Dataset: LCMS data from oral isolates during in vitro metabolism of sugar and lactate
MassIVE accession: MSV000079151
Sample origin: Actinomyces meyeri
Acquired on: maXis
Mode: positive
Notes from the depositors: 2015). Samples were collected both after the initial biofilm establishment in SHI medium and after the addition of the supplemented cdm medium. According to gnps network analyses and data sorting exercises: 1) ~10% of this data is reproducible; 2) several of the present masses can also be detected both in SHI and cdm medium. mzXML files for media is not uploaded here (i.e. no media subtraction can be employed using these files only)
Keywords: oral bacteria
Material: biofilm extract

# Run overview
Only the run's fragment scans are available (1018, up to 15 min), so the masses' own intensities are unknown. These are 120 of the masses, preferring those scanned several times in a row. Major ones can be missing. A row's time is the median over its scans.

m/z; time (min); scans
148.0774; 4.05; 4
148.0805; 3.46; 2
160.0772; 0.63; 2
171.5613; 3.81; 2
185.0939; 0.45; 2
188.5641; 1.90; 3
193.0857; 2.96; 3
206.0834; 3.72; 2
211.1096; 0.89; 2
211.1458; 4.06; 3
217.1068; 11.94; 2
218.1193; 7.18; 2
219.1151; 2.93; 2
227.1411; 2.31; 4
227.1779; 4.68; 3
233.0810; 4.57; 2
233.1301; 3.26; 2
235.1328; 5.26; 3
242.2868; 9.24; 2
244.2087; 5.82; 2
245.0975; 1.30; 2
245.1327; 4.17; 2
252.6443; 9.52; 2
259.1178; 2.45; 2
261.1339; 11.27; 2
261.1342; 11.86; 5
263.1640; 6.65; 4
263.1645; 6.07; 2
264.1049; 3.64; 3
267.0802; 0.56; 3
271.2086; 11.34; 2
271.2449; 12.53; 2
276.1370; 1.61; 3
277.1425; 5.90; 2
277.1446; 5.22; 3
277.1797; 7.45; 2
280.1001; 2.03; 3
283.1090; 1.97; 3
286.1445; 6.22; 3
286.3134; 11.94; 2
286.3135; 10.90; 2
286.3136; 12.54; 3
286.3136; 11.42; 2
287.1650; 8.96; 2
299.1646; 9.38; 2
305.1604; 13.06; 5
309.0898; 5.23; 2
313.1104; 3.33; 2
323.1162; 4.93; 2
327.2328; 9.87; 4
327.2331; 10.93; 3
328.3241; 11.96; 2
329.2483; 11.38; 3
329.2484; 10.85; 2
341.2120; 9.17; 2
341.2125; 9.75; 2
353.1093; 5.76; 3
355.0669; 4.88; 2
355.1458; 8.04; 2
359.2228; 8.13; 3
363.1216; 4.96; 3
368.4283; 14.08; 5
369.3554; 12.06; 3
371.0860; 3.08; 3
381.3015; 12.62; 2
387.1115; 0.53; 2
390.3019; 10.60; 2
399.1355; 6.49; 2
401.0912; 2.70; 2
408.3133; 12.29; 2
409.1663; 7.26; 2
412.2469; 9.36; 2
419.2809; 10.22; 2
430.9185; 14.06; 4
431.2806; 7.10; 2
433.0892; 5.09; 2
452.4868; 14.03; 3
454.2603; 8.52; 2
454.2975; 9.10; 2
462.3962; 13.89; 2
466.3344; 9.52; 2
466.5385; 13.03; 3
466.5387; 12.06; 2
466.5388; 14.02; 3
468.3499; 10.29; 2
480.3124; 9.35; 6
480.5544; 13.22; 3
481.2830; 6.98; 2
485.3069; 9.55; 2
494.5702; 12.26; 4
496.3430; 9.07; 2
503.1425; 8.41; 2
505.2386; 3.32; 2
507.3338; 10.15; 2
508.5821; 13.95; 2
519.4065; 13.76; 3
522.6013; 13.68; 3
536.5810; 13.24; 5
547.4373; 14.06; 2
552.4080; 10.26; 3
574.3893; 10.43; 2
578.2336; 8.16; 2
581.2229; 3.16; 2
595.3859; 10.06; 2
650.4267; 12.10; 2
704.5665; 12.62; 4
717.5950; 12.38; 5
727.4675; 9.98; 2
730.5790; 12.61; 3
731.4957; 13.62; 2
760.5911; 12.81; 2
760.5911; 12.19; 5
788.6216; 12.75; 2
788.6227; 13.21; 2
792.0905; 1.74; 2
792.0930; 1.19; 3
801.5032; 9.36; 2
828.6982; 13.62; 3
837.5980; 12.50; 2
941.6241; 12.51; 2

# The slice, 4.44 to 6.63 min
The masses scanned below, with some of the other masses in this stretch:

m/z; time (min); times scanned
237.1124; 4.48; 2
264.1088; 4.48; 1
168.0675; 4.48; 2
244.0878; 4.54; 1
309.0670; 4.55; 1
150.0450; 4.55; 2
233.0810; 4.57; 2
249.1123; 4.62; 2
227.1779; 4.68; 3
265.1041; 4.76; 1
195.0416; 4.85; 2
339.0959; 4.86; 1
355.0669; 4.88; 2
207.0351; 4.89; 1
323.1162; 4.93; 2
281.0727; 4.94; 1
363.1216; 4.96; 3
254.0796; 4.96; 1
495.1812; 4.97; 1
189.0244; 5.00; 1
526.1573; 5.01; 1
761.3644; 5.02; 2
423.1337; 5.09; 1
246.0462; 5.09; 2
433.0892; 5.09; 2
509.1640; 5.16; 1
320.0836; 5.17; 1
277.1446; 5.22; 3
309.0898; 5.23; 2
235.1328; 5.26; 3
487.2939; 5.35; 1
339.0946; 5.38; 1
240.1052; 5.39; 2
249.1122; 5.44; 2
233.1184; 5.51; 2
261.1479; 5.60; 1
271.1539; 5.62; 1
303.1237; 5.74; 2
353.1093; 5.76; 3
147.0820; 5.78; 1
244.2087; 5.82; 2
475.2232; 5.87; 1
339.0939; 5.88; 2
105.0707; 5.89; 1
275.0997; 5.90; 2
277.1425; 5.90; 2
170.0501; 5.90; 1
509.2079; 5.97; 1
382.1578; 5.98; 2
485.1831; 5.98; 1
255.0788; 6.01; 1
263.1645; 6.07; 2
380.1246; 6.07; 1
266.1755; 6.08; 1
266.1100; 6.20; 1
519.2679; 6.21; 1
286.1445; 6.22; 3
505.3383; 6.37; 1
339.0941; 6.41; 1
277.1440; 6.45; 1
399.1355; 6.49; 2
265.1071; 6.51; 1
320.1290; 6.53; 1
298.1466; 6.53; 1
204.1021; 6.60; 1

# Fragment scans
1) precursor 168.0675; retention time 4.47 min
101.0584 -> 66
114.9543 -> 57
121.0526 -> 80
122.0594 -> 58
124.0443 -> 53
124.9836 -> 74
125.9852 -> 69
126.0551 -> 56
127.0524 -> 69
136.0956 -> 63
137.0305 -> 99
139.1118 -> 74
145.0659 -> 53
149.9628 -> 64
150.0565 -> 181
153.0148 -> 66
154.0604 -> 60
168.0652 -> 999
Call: Ion formula probably C8H10NO3+.

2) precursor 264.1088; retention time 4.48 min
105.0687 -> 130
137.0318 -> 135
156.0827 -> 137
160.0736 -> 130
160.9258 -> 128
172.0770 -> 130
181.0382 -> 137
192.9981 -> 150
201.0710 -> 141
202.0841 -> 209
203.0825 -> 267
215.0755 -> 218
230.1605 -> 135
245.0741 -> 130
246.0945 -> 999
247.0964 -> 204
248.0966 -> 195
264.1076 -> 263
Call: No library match. No confident formula. Neutral losses: H2O to 246.0945.

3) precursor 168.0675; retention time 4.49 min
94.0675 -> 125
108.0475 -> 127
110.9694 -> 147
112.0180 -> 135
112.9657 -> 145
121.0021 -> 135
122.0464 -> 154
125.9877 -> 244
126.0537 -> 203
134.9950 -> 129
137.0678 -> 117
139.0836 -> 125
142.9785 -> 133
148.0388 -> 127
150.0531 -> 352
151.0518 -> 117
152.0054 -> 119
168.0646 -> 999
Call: Likely formula C8H9NO3 ([M+H]+, ion C8H10NO3+). Much of the strong signal is not assigned to this ion.

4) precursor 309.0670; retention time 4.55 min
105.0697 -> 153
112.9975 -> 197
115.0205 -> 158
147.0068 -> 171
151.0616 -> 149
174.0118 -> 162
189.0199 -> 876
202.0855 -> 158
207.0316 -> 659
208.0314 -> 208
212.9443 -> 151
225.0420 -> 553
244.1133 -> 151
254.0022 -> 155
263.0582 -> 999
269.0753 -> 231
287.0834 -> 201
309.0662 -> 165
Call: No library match. No confident formula. Neutral losses: CH2O2 to 263.0582.

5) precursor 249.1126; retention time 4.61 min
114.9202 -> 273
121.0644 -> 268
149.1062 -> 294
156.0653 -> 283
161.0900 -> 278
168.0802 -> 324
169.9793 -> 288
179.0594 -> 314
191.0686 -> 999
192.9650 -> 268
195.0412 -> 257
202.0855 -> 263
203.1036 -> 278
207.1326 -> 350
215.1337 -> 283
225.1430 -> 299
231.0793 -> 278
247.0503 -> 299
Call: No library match. No confident formula. Neutral losses: CH2O2 to 203.1036.

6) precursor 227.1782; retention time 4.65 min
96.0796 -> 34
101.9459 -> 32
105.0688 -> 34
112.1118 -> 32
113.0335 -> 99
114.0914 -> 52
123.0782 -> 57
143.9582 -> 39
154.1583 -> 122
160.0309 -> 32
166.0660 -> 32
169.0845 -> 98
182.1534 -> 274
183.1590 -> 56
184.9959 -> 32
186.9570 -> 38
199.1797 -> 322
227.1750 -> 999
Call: Likely formula C12H22N2O2 ([M+H]+, ion C12H23N2O2+). Estimated probability 0.87. Class: Carboxylic acids and derivatives. A better scan would help confirm this.
Peaks: 227.1750 = C12H23N2O2+ precursor | 199.1797 = C11H23N2O+ (CO lost) | 182.1534 = C11H20NO+ (CH3NO lost) | 154.1583 = C10H20N+ (C2H3NO2 lost) | 114.0914 = C6H12NO+ (C6H11NO lost) | 113.0335 = C4H5N2O2+ (C8H18 lost) | 112.1118 = C7H14N+ (C5H9NO2 lost) | 105.0688 = C8H9+ | 96.0796 = C6H10N+ (C6H13NO2 lost)
Ranked candidates for C12H22N2O2 [M+H]+: Cyclo(L-leucyl-leucyl), CC(C)CC1NC(=O)C(CC(C)C)NC1=O (0.40) | Cyclo-(Leu-Ile), CCC(C)C1N=C(O)C(CC(C)C)N=C1O (0.05) | cyclo(L-isoleucyl-isoleucyl), CCC(C)C1NC(=O)C(C(C)CC)NC1=O (0.04) | something else (0.51)

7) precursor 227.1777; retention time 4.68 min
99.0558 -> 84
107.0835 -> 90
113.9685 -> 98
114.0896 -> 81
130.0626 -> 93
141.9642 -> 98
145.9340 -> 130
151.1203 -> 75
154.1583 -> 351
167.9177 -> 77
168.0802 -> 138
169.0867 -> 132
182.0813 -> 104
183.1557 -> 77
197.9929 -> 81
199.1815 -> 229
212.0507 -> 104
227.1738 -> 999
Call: Ion formula probably C12H23N2O2+. A better scan would help confirm this.

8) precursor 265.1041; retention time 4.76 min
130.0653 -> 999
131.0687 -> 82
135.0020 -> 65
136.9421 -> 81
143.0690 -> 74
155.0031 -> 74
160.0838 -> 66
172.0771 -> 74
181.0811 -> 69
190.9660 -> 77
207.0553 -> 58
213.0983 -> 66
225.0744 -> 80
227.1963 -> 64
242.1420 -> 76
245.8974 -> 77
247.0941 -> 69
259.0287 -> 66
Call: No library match. Ranked ion formulas (unconfirmed): C9H17N2O7+, score 0.42.

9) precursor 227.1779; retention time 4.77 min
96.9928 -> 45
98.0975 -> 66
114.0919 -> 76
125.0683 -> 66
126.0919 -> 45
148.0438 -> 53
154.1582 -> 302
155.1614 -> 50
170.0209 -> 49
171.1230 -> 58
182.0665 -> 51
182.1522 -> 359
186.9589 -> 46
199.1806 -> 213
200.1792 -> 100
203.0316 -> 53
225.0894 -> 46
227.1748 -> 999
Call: Likely formula C12H22N2O2 ([M+H]+, ion C12H23N2O2+). Estimated probability 0.84. Class: Carboxylic acids and derivatives. A better scan would help confirm this.
Peaks: 227.1748 = C12H23N2O2+ precursor | 199.1806 = C11H23N2O+ (CO lost) | 182.1522 = C11H20NO+ (CH3NO lost) | 154.1582 = C10H20N+ (C2H3NO2 lost) | 126.0919 = C7H12NO+ (C5H11NO lost) | 114.0919 = C6H12NO+ (C6H11NO lost) | 98.0975 = C6H12N+ (C6H11NO2 lost)
Ranked candidates for C12H22N2O2 [M+H]+: Cyclo(L-leucyl-leucyl), CC(C)CC1NC(=O)C(CC(C)C)NC1=O (0.40) | Cyclo-(Leu-Ile), CCC(C)C1N=C(O)C(CC(C)C)N=C1O (0.05) | cyclo(L-isoleucyl-isoleucyl), CCC(C)C1NC(=O)C(C(C)CC)NC1=O (0.04) | something else (0.51)

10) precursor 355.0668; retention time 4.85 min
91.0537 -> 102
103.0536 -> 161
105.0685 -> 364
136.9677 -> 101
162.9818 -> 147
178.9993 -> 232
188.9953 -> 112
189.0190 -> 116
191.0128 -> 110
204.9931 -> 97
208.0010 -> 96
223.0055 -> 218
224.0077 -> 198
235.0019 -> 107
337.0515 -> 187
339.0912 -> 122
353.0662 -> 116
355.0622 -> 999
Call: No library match. No confident formula. Neutral losses: H2O to 337.0515.

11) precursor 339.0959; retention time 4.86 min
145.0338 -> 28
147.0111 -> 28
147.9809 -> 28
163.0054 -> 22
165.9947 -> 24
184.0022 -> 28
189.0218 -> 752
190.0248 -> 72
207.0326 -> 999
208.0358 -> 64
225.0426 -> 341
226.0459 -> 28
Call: Reads as siloxane background ion. Estimated probability 0.95.

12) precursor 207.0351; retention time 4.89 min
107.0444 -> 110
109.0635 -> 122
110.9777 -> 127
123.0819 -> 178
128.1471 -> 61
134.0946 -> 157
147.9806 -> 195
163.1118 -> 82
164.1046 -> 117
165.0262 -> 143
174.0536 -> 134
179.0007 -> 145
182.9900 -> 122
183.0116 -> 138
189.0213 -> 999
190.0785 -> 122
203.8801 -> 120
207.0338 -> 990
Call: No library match. Ranked ion formulas (unconfirmed): C7H11O5S+, score 0.12.

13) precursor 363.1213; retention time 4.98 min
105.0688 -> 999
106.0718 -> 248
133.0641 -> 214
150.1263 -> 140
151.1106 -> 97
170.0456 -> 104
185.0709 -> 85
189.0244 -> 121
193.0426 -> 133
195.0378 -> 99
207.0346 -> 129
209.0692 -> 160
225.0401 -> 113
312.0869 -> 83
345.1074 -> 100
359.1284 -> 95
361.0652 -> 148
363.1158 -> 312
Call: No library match. No confident formula.

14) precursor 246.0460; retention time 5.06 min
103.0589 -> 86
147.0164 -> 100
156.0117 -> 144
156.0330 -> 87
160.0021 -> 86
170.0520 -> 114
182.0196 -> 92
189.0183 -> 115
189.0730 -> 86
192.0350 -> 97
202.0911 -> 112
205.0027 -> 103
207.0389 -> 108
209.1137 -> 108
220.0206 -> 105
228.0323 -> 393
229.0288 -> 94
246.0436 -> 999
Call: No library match. No confident formula. Neutral losses: H2O to 228.0323.

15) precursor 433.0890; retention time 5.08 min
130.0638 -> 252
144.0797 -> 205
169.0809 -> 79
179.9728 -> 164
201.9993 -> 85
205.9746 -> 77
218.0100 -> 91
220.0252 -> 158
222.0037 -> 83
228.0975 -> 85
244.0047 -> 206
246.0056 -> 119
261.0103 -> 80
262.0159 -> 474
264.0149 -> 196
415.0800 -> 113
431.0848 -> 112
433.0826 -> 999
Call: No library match. No confident formula.

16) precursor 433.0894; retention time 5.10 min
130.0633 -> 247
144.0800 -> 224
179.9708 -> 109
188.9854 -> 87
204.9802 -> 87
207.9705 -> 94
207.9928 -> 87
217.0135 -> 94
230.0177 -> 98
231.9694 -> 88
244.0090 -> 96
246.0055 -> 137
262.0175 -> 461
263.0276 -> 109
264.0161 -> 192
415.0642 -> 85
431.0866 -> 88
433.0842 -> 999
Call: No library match. Ranked ion formulas (unconfirmed): C20H21N2O5S2+, score 0.11.

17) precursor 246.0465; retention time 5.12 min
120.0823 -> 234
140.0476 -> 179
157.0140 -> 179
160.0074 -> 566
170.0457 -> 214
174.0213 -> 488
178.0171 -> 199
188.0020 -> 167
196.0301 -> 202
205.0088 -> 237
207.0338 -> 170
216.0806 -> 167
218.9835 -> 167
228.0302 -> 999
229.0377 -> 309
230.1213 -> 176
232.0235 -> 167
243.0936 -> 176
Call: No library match. Ranked ion formulas (unconfirmed): C9H12NO5S+, score 0.08.

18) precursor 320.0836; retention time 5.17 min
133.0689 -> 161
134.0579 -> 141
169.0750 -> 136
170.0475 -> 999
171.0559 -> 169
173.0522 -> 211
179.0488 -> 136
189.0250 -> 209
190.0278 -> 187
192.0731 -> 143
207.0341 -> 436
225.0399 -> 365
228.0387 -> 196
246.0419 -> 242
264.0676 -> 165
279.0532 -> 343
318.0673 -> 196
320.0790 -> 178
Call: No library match. No confident formula.

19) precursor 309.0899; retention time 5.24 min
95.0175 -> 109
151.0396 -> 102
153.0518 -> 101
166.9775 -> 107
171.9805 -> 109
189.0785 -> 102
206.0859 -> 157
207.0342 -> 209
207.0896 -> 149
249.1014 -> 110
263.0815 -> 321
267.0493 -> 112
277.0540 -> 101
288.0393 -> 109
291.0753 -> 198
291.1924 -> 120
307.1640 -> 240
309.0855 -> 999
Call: Ion formula probably C17H13N2O4+. A better scan would help confirm this.

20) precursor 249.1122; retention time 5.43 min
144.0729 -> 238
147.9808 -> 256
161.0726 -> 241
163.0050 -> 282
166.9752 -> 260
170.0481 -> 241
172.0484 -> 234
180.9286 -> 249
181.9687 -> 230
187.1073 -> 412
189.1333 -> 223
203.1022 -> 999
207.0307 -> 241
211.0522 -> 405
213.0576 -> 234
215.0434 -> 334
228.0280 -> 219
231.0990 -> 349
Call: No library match. No confident formula. Neutral losses: H2O to 231.0990.

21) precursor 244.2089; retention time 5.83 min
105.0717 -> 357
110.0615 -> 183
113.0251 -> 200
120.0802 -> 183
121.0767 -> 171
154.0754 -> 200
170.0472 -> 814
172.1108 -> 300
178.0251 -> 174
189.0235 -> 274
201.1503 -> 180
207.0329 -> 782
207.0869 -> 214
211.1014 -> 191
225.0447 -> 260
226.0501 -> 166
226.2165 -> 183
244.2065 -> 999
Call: Ion formula probably C17H26N+. A better scan would help confirm this. Much of the strong signal is not assigned to this ion.

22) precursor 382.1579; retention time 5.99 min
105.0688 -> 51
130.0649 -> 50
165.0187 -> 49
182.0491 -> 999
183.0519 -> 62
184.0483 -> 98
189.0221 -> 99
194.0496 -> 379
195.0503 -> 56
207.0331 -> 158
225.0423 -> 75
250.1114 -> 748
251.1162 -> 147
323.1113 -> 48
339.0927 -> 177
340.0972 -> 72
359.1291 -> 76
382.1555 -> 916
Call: Likely formula C16H23N5O4S ([M+H]+, ion C16H24N5O4S+). Estimated probability 0.74. Class: Purine nucleosides.
Peaks: 382.1555 = C16H24N5O4S+ precursor | 250.1114 = C11H16N5S+ (C5H8O4 lost) | 225.0423 = C8H9N4O2S+ (C8H15NO2 lost) | 207.0331 = C8H7N4OS+ (C8H17NO3 lost) | 165.0187 = C8H5O4+ | 130.0649 = C9H8N+ | 105.0688 = C8H9+
Ranked candidates for C16H23N5O4S [M+H]+: CSc1nc(NCC=C(C)C)c2ncn(C3OC(CO)C(O)C3O)c2n1 (0.45) | C=C(C)CCNc1nc(SC)nc2c1ncn2C1OC(CO)C(O)C1O (0.11) | something else (0.44)

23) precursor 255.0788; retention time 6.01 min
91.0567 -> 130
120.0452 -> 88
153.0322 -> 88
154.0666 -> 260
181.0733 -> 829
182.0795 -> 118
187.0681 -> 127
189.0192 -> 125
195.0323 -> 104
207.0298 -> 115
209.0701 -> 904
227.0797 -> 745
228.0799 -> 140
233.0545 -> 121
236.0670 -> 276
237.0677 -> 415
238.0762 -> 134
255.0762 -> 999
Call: Ion formula probably C14H11N2O3+. Estimated probability 0.59.
Peaks: 255.0762 = C14H11N2O3+ precursor | 237.0677 = C14H9N2O2+ (H2O lost) | 227.0797 = C13H11N2O2+ (CO lost) | 209.0701 = C13H9N2O+ (CH2O2 lost) | 154.0666 = C11H8N+ (C3H3NO3 lost) | 120.0452 = C7H6NO+ (C7H5NO2 lost)

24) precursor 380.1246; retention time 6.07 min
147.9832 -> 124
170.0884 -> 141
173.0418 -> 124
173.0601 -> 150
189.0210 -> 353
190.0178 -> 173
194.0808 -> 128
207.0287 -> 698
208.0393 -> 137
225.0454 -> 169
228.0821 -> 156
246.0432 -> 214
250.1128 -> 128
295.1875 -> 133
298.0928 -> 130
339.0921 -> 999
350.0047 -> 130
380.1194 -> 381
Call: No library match. Ranked ion formulas (unconfirmed): C18H17F3N3O3+, score 0.23.

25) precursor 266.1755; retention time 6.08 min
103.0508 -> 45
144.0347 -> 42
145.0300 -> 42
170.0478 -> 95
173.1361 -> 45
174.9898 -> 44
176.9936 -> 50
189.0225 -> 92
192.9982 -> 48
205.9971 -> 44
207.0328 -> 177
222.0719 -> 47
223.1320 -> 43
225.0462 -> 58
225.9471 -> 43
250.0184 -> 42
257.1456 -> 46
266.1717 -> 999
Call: Ion formula probably C13H25NNaO3+. This ion alone may not settle the call.

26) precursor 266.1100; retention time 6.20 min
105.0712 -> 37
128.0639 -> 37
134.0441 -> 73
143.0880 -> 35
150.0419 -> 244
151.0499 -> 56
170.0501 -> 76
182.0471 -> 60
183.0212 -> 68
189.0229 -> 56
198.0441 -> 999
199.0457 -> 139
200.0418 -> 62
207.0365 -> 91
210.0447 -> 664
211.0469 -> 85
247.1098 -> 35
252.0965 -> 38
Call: Likely formula C11H15N5OS ([M+H]+, ion C11H16N5OS+). Estimated probability 0.88. Class: Imidazopyrimidines.
Peaks: 210.0447 = C7H8N5OS+ (C4H8 lost) | 198.0441 = C6H8N5OS+ (C5H8 lost) | 189.0229 = C8H5N4S+ | 182.0471 = C6H8N5S+ (C5H8O lost) | 170.0501 = C5H8N5S+ (C6H8O lost) | 150.0419 = C5H4N5O+ (C6H12S lost) | 134.0441 = C5H4N5+ (C6H12OS lost)
Ranked candidates for C11H15N5OS [M+H]+: CSc1nc(NCC=C(C)C)c2[nH]c(=O)[nH]c2n1 (in silico) (0.14) | something else (0.86)

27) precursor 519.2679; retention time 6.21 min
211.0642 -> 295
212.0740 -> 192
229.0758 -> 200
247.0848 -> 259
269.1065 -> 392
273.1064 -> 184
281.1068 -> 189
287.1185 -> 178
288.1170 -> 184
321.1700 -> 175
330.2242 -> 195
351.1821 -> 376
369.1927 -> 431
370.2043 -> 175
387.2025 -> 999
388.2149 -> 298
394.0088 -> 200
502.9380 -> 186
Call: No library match. Ranked ion formulas (unconfirmed): C25H45O7P2+, score 0.10.

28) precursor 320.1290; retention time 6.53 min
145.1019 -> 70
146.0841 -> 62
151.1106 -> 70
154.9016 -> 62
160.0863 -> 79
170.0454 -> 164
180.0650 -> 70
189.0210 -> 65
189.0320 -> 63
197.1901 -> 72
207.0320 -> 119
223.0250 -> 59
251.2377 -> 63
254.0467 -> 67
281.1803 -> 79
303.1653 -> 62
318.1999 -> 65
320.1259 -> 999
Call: Ion formula probably C18H19NNaO3+. This ion alone may not settle the call.

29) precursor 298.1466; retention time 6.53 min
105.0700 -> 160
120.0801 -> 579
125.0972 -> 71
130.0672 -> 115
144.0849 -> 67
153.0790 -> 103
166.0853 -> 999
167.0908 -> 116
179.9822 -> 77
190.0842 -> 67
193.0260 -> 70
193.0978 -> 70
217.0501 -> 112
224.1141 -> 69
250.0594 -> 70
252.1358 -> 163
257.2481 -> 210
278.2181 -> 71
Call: Likely formula C18H19NO3 ([M+H]+, ion C18H20NO3+). Estimated probability 0.77.
Peaks: 252.1358 = C17H18NO+ (CH2O2 lost) | 190.0842 = C11H12NO2+ (C7H8O lost) | 166.0853 = C9H12NO2+ (C9H8O lost) | 125.0972 = C8H13O+ (C10H7NO2 lost) | 120.0801 = C8H10N+ (C10H10O3 lost) | 105.0700 = C8H9+ (C10H11NO3 lost)
Ranked candidates for C18H19NO3 [M+H]+: 3-phenyl-2-(3-phenylpropanoylamino)propanoic acid, O=C(CCc1ccccc1)NC(Cc1ccccc1)C(=O)O (0.18) | 2-[[2-(4-methylphenyl)acetyl]amino]-3-phenylpropanoic acid, Cc1ccc(CC(=O)NC(Cc2ccccc2)C(=O)O)cc1 (0.05) | something else (0.77)

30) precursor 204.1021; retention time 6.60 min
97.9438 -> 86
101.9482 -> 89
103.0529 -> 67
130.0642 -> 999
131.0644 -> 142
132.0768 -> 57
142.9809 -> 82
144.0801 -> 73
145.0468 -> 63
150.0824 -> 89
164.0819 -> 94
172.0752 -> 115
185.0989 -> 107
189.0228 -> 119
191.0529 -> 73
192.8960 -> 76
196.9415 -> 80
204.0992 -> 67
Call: Likely formula C12H13NO2 ([M+H]+, ion C12H14NO2+). Estimated probability 0.90. Class: Indoles and derivatives.
Peaks: 204.0992 = C12H14NO2+ precursor | 172.0752 = C11H10NO+ (CH4O lost) | 144.0801 = C10H10N+ (C2H4O2 lost) | 130.0642 = C9H8N+ (C3H6O2 lost) | 103.0529 = C8H7+ (C4H7NO2 lost)
Ranked candidates for C12H13NO2 [M+H]+: Ethyl 3-indoleacetate, CCOC(=O)Cc1c[nH]c2ccccc12 (0.11) | Methyl 3-(1H-indol-3-yl)propanoate, COC(=O)CCc1c[nH]c2ccccc12 (0.04) | something else (0.85)

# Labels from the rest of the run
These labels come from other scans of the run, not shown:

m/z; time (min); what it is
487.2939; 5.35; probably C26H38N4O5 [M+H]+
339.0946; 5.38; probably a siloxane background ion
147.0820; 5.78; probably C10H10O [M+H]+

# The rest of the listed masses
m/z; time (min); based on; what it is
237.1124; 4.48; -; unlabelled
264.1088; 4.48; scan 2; unlabelled
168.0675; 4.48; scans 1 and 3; probably C8H9NO3 [M+H]+ (the spectrum may be mixed)
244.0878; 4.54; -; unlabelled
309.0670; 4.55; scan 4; unlabelled
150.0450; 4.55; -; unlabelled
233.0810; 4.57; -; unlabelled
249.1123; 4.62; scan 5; unlabelled
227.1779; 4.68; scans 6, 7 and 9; probably C12H22N2O2 [M+H]+
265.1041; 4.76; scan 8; unlabelled
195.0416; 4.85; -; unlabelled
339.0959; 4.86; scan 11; probably a siloxane background ion
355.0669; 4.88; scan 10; unlabelled
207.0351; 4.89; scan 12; unlabelled
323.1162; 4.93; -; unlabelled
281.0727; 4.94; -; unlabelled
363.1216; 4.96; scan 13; unlabelled
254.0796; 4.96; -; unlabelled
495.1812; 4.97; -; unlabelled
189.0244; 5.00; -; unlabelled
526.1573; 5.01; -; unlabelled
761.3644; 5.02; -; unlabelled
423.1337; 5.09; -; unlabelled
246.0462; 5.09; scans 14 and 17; unlabelled
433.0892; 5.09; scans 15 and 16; unlabelled
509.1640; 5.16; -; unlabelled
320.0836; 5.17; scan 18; unlabelled
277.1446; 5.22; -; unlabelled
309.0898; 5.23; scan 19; tentatively C17H13N2O4+
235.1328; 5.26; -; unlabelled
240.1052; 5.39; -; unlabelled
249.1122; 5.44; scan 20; unlabelled
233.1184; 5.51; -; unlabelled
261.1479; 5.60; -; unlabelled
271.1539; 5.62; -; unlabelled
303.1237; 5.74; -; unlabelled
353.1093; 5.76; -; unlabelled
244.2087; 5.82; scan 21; tentatively C17H26N+ (the spectrum may be mixed)
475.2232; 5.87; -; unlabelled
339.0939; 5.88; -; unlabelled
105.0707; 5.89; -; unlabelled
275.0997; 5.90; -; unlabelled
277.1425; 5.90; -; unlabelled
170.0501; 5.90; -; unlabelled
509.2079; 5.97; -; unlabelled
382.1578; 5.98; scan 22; probably C16H23N5O4S [M+H]+
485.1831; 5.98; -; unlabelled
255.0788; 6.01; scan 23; tentatively C14H11N2O3+
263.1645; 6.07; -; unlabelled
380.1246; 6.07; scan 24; unlabelled
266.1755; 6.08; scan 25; tentatively C13H25NNaO3+
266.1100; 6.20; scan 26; probably C11H15N5OS [M+H]+
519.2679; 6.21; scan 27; unlabelled
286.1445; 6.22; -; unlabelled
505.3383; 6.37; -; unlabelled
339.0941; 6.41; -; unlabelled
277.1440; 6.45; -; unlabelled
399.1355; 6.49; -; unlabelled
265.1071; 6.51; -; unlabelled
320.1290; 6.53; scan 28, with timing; probably [M+Na]+ of the molecule that gives 298.1466 (C18H19NO3)
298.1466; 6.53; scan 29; probably C18H19NO3 [M+H]+
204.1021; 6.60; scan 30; probably C12H13NO2 [M+H]+

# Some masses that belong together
- At 6.53 min, 2 masses probably come from one molecule, C18H19NO3: 298.1466 [M+H]+ and 320.1290 [M+Na]+.